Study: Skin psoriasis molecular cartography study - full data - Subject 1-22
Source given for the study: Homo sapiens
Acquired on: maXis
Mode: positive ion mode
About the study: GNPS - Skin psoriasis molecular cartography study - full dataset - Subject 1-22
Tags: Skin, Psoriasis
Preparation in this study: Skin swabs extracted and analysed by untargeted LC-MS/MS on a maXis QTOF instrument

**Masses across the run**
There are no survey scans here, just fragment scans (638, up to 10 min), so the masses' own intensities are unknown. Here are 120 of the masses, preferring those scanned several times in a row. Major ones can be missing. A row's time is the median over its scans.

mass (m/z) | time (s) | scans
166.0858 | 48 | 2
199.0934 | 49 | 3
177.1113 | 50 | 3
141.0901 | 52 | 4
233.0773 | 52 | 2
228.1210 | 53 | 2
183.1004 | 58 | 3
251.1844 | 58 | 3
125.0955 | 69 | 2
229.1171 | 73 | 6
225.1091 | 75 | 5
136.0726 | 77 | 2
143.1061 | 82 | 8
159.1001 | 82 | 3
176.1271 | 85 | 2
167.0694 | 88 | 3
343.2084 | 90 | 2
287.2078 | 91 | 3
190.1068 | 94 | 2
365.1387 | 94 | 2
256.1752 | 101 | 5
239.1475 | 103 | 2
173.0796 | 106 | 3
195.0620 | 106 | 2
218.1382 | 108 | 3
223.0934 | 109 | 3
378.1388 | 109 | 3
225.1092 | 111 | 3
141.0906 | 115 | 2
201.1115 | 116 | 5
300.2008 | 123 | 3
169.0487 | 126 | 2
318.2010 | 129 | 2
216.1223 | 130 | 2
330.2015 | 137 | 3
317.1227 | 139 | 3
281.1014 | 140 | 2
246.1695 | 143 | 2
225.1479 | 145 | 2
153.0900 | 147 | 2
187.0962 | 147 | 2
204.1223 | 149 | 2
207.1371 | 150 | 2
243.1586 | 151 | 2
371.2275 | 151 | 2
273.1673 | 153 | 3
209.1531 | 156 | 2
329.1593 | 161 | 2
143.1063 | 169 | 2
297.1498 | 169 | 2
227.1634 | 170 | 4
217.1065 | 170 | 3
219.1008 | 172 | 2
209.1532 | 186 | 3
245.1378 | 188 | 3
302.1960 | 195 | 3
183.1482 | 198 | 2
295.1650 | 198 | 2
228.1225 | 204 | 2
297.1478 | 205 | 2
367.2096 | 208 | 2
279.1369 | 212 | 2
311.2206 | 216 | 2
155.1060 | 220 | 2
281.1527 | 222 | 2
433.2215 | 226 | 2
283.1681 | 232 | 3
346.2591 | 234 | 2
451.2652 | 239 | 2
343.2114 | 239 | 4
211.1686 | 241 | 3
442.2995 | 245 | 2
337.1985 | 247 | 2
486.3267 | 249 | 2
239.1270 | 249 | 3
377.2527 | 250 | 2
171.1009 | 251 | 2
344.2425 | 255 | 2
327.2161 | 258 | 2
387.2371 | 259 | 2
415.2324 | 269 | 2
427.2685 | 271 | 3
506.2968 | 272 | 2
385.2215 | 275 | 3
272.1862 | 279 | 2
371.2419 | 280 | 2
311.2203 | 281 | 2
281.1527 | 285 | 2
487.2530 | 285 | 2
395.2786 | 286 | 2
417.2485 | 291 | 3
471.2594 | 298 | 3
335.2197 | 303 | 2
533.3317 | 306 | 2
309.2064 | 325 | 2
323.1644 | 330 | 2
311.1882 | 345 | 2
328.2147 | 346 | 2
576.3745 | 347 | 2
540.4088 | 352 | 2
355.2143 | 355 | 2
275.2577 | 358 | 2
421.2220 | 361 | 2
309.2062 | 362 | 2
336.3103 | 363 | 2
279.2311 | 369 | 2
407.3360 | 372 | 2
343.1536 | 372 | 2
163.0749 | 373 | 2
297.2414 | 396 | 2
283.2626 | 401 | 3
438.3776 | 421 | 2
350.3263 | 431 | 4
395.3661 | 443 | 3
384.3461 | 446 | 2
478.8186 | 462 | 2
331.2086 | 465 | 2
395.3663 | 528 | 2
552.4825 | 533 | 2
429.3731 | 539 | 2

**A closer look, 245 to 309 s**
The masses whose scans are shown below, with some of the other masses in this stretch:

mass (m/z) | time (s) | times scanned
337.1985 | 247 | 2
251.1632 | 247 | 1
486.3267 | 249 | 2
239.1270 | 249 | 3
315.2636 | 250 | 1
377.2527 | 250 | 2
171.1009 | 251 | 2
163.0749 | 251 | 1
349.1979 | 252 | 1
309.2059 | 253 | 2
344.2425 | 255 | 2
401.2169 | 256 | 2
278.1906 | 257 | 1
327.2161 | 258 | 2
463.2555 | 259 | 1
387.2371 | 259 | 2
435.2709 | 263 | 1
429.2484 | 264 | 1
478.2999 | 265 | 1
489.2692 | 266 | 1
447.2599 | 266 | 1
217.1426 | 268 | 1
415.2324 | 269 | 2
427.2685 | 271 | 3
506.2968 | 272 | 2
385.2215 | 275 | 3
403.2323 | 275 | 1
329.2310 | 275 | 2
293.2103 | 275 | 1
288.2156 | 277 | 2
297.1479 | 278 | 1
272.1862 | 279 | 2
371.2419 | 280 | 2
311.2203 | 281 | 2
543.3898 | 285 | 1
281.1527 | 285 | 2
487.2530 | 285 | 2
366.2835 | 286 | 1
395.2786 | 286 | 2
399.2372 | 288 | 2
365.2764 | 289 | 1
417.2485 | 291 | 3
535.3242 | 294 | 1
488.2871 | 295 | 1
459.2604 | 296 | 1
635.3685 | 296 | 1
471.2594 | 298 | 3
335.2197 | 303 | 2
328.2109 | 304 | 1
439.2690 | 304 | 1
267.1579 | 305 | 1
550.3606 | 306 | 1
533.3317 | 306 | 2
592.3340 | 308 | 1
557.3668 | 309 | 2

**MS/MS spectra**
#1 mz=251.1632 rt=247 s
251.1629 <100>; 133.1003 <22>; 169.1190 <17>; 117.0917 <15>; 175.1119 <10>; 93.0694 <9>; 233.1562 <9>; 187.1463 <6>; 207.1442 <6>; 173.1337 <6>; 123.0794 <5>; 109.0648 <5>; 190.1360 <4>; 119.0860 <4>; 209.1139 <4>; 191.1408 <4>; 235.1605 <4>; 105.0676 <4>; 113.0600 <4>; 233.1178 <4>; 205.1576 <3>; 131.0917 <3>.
The ion is C15H23O3+.
Fragment ions: 251.1629 C15H23O3+ precursor; 205.1576 C14H21O+ loss of CH2O2; 191.1408 C13H19O+ loss of C2H4O2; 187.1463 C14H19+ loss of CH2O2 + H2O; 175.1119 C12H15O+ loss of C3H8O2; 133.1003 C10H13+; 123.0794 C8H11O+; 119.0860 C9H11+; 117.0917 C6H13O2+; 113.0600 C6H9O2+; 109.0648 C7H9O+; 93.0694 C7H9+

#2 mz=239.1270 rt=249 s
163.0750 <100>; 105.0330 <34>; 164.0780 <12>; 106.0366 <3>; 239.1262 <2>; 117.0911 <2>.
C13H19O4+; most likely C13H18O4 as [M+H]+. No structure assigned.
Fragment ions: 239.1262 C13H19O4+ precursor; 163.0750 C10H11O2+ loss of C3H8O2; 105.0330 C7H5O+

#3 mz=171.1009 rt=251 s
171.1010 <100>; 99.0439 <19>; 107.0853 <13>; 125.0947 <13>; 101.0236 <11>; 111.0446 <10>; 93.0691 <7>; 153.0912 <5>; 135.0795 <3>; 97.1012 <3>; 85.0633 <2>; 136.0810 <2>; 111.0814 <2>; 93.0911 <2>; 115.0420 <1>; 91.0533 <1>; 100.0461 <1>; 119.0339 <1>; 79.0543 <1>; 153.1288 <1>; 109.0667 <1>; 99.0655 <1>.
The ion is C9H15O3+. Possibly formed in the source.
Fragment ions: 171.1010 C9H15O3+ precursor; 153.0912 C9H13O2+ loss of H2O; 135.0795 C9H11O+ loss of 2 H2O; 125.0947 C8H13O+ loss of CH2O2; 111.0446 C6H7O2+ loss of C3H8O; 107.0853 C8H11+ loss of CH2O2 + H2O; 101.0236 C4H5O3+ loss of C5H10; 99.0439 C5H7O2+ loss of C4H8O; 97.1012 C7H13+ loss of C2H2O3; 93.0691 C7H9+ loss of C2H6O3; 91.0533 C7H7+; 85.0633 C5H9O+ loss of C4H6O2; 79.0543 C6H7+ loss of C3H8O3

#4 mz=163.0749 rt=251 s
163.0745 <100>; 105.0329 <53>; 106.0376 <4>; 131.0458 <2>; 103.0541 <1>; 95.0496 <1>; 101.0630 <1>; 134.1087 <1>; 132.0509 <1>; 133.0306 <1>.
The ion is C10H11O2+. Possibly formed in the source.
Fragment ions: 163.0745 C10H11O2+ precursor; 105.0329 C7H5O+ loss of C3H6O

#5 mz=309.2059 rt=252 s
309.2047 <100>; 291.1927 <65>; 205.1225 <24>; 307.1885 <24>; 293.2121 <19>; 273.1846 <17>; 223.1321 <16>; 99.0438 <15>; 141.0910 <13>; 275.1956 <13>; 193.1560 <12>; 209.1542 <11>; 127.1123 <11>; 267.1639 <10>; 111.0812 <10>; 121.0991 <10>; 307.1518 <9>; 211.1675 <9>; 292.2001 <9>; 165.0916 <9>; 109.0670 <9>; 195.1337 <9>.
The ion is C18H29O4+.
Fragment ions: 309.2047 C18H29O4+ precursor; 292.2001 C18H28O3+•; 291.1927 C18H27O3+ loss of H2O; 273.1846 C18H25O2+ loss of 2 H2O; 223.1321 C13H19O3+ loss of C5H10O; 211.1675 C13H23O2+ loss of C5H6O2; 209.1542 C13H21O2+; 205.1225 C13H17O2+; 141.0910 C8H13O2+; 127.1123 C8H15O+; 99.0438 C5H7O2+

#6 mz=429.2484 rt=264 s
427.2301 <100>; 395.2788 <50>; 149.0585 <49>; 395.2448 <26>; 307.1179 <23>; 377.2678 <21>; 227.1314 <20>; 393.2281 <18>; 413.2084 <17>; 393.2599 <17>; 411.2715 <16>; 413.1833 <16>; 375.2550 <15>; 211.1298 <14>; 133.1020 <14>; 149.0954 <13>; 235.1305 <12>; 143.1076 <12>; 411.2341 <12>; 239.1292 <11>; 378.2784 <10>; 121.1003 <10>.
Precursor loses H2O to 411.2341, 2 H2O to 393.2281. By mass alone: 121.1003 C9H13+.

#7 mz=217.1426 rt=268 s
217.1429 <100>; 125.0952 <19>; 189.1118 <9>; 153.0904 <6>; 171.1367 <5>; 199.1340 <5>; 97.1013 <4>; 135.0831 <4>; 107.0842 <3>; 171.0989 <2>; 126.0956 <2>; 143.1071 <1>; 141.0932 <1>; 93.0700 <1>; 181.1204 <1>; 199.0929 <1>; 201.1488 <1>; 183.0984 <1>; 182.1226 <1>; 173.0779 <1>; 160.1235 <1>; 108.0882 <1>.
The ion is C11H21O4+.
Fragment ions: 217.1429 C11H21O4+ precursor; 189.1118 C9H17O4+ loss of C2H4; 181.1204 C11H17O2+ loss of 2 H2O; 171.1367 C10H19O2+ loss of CH2O2; 153.0904 C9H13O2+; 143.1071 C8H15O2+ loss of C3H6O2; 125.0952 C8H13O+ loss of C3H8O3; 107.0842 C8H11+; 97.1013 C7H13+; 93.0700 C7H9+

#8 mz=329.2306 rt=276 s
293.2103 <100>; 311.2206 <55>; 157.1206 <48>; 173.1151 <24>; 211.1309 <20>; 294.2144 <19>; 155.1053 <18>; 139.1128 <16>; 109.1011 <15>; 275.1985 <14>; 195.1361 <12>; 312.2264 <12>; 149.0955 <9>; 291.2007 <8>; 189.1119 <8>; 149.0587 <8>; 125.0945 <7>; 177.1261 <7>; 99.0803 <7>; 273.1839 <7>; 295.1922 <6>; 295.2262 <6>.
C18H33O5+; most likely C18H32O5 as [M+H]+. No structure assigned.
Fragment ions: 311.2206 C18H31O4+ loss of H2O; 293.2103 C18H29O3+ loss of 2 H2O; 275.1985 C18H27O2+ loss of 3 H2O; 211.1309 C12H19O3+; 195.1361 C12H19O2+; 189.1119 C9H17O4+; 177.1261 C12H17O+; 173.1151 C9H17O3+; 157.1206 C9H17O2+; 155.1053 C9H15O2+; 149.0955 C10H13O+; 149.0587 C9H9O2+; 125.0945 C8H13O+; 109.1011 C8H13+; 99.0803 C6H11O+

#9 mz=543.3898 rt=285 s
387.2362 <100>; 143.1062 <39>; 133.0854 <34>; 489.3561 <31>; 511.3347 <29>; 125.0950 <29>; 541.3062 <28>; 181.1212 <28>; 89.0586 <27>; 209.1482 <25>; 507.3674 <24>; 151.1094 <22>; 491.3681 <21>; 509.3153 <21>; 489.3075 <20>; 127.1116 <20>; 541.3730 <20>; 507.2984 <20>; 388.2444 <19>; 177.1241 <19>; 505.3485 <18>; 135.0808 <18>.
Precursor loses 2 H2O to 507.3674, 3 H2O to 489.3561. By mass alone: 135.0808 C9H11O+, 89.0586 C4H9O2+.

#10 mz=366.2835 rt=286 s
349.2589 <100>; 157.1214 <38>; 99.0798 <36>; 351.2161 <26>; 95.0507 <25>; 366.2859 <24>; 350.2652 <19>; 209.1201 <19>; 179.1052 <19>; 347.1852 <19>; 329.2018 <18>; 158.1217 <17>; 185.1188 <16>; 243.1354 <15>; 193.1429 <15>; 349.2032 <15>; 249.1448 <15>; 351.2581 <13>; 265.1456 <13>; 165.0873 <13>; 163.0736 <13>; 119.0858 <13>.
Formula candidates: C18H40NO6+, score 0.66. Top candidate: [M+NH4]+ of C18H36O6. If C18H40NO6+: assigned product ions: 349.2589 C18H37O6+, 193.1429 C9H21O4+, 179.1052 C11H15O2+, 163.0736 C10H11O2+, 157.1214 C9H17O2+, 119.0858 C9H11+, 99.0798 C6H11O+.

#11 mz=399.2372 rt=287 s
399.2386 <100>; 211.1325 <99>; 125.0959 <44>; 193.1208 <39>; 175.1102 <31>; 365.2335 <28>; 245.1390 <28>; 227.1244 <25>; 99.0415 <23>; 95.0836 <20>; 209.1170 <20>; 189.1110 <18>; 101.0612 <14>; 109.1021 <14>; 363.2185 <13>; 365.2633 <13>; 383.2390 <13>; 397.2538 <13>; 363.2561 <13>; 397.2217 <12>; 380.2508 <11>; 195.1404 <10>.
Ion formula probably C21H35O7+.
Fragment ions: 399.2386 C21H35O7+ precursor; 245.1390 C12H21O5+; 211.1325 C12H19O3+; 209.1170 C12H17O3+; 193.1208 C12H17O2+; 189.1110 C9H17O4+; 175.1102 C12H15O+; 125.0959 C8H13O+

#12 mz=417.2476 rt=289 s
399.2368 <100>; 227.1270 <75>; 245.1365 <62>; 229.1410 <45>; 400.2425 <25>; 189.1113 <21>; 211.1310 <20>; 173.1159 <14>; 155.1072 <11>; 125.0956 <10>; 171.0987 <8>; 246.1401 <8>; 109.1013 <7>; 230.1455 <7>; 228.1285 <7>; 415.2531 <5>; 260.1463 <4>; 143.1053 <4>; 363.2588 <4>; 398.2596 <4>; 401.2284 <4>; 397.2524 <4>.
Ion formula probably C21H37O8+. This ion alone may not settle the call.
Fragment ions: 399.2368 C21H35O7+ loss of H2O; 245.1365 C12H21O5+; 229.1410 C12H21O4+; 227.1270 C12H19O4+; 211.1310 C12H19O3+; 189.1113 C9H17O4+; 173.1159 C9H17O3+; 125.0956 C8H13O+; 109.1013 C8H13+

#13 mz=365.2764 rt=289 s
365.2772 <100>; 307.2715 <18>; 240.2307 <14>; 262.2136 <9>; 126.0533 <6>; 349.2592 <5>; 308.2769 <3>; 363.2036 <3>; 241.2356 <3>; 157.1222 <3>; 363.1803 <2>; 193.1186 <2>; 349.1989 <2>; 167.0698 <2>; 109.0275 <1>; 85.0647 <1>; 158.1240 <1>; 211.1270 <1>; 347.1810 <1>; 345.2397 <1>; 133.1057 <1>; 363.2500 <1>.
[M+Na]+ of C19H38N2O3; a weak lead is Lauramidopropyl betaine, CCCCCCCCCCCC(=O)NCCC[N+](C)(C)CC(=O)[O-] or something close to it. Likely class: Carboxylic acids and derivatives.
Fragment ions: 365.2772 C19H38N2NaO3+ precursor; 240.2307 C15H30NO+; 193.1186 C10H18NaO2+; 167.0698 C9H11O3+; 157.1222 C9H17O2+; 126.0533 C6H8NO2+; 109.0275 C6H5O2+; 85.0647 C5H9O+

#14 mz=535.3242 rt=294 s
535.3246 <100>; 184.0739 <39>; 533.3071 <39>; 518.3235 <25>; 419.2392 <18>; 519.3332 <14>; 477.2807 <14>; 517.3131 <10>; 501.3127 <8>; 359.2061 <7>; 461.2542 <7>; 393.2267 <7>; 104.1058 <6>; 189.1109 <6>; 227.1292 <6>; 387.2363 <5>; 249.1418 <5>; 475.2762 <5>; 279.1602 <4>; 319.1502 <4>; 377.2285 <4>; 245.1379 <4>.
Precursor loses H2O to 517.3131. By mass alone: 104.1058 C5H14NO+.

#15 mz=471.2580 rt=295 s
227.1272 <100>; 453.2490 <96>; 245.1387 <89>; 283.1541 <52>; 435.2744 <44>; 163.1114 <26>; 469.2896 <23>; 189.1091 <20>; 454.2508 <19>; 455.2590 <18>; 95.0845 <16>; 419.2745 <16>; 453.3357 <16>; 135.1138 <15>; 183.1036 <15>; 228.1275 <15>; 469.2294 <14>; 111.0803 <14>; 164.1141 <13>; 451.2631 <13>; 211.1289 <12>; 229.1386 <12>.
No confident match or formula.

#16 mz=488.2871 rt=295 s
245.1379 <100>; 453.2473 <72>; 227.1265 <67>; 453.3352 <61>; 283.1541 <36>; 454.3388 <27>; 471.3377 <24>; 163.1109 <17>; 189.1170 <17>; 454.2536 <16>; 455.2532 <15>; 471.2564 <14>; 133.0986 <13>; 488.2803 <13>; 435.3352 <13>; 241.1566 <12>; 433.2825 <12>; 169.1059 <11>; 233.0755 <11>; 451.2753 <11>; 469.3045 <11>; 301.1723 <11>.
Precursor loses NH3 to 471.2564, H2O + NH3 to 453.2473.

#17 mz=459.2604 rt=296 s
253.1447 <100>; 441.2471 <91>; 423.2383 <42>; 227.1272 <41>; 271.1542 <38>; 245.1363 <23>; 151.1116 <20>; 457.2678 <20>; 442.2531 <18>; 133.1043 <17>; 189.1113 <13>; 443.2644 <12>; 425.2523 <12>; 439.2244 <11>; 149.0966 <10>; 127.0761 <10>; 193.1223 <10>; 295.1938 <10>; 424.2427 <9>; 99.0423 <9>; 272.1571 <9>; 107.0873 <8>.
Precursor loses H2O to 441.2471, 2 H2O to 423.2383. By mass alone: 151.1116 C10H15O+. Formula candidates: C24H35N4O5+, score 0.47; C24H43O4S2+, score 0.09.

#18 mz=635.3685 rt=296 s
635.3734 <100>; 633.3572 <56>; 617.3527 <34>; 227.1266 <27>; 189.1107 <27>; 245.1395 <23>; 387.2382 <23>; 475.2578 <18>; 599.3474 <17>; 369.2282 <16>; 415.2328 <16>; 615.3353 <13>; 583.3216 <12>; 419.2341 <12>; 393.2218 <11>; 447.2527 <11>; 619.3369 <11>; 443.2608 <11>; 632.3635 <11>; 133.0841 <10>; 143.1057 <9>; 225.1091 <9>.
Precursor loses H2O to 617.3527, 2 H2O to 599.3474.

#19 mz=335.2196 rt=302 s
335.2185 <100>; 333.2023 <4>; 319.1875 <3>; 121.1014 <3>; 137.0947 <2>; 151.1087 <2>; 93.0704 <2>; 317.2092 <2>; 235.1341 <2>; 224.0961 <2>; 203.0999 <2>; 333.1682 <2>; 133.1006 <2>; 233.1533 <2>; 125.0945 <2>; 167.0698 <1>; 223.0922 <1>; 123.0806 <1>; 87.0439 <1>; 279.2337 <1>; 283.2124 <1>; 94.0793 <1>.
Ion formula probably C20H31O4+. A better scan would help confirm this.

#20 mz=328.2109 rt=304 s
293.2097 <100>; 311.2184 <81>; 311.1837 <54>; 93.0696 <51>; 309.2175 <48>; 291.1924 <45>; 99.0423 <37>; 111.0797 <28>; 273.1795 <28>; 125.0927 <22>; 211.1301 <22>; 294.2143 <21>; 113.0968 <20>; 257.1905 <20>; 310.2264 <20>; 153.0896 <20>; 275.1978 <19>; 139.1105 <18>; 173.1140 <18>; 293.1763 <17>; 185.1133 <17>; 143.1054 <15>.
Ion formula probably C17H30NO5+. A better scan would help confirm this. Much of the strong signal is not assigned to this ion.

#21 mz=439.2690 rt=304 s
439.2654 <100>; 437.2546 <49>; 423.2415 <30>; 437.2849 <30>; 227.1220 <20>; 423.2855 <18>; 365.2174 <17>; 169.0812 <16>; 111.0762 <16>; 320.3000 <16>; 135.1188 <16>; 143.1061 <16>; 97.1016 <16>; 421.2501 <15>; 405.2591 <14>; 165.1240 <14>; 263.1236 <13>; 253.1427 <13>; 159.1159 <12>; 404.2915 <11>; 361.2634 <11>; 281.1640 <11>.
By mass alone: 159.1159 C12H15+, 97.1016 C7H13+.

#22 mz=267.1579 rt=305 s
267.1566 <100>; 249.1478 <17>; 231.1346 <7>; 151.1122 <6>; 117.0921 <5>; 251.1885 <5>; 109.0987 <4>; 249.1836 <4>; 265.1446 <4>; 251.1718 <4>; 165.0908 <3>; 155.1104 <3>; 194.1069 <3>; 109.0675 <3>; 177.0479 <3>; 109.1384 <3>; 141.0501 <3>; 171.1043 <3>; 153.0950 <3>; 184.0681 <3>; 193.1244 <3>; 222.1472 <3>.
Ion formula probably C15H23O4+.

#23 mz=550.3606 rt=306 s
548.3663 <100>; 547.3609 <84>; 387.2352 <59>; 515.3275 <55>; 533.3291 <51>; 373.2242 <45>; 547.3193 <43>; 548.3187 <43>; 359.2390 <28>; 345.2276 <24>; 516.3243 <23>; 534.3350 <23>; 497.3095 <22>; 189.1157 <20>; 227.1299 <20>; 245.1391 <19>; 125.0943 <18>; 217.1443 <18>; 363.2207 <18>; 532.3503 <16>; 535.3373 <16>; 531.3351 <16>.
Precursor loses NH3 to 533.3291, H2O to 532.3503.

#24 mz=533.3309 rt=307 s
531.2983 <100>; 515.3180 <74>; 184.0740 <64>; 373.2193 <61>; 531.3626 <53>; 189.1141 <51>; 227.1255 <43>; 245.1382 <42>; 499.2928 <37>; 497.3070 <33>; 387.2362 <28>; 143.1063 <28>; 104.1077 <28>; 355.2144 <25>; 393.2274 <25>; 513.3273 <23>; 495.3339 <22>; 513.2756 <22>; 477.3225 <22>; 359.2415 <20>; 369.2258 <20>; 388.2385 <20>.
Precursor loses H2O to 515.3180, 2 H2O to 497.3070.

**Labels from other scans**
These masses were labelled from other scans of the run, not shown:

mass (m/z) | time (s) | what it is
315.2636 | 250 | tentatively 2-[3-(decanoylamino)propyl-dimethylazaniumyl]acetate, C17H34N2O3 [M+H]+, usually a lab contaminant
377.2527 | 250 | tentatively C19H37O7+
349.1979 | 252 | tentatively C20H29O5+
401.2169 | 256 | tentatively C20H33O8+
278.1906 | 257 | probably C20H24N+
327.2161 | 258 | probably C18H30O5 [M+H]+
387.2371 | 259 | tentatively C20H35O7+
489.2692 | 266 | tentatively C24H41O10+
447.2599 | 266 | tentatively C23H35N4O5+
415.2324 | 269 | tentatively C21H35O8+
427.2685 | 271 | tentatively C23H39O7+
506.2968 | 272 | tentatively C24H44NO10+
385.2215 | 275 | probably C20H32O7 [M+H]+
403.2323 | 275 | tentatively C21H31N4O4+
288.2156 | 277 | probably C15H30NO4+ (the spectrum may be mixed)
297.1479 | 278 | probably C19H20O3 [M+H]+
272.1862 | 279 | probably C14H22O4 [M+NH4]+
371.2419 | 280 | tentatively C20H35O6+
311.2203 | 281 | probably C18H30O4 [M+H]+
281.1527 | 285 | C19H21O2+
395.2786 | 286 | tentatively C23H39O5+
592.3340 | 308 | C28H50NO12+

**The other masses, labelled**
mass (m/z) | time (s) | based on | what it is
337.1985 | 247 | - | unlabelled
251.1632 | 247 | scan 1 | C15H23O3+
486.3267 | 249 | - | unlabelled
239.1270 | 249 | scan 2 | probably C13H18O4 [M+H]+
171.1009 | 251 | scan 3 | C9H15O3+
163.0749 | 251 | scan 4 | C10H11O2+
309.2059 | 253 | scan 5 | C18H29O4+
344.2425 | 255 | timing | probably [M+NH4]+ of the molecule that gives 327.2161 (C18H30O5)
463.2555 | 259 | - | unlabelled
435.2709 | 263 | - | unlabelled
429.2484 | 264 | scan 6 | unlabelled
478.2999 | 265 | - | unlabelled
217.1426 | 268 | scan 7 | C11H21O4+
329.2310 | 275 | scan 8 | probably C18H32O5 [M+H]+
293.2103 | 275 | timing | probably [M+H-2H2O]+ of the molecule that gives 329.2310 (C18H32O5)
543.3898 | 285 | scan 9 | unlabelled
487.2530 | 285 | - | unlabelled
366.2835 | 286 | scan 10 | unlabelled
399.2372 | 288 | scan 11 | tentatively C21H35O7+
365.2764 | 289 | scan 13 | tentatively Lauramidopropyl betaine or an isomer, C19H38N2O3 [M+Na]+, usually a lab contaminant
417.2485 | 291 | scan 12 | tentatively C21H37O8+
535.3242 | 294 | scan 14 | unlabelled
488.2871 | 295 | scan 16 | unlabelled
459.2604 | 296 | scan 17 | unlabelled
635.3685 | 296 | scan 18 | unlabelled
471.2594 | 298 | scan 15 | unlabelled
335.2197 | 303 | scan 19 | tentatively C20H31O4+
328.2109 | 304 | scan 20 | tentatively C17H30NO5+ (the spectrum may be mixed)
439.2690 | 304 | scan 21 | unlabelled
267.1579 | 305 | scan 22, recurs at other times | tentatively C15H23O4+ (perhaps background, or a peak's tail)
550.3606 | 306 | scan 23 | unlabelled
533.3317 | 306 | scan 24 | unlabelled
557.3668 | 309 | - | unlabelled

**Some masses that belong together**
- At 258 s, 2 masses probably come from one molecule, C18H30O5: 327.2161 [M+H]+ and 344.2425 [M+NH4]+.
- At 275 s, 2 masses probably come from one molecule, C18H32O5: 329.2310 [M+H]+ and 293.2103 [M+H-2H2O]+.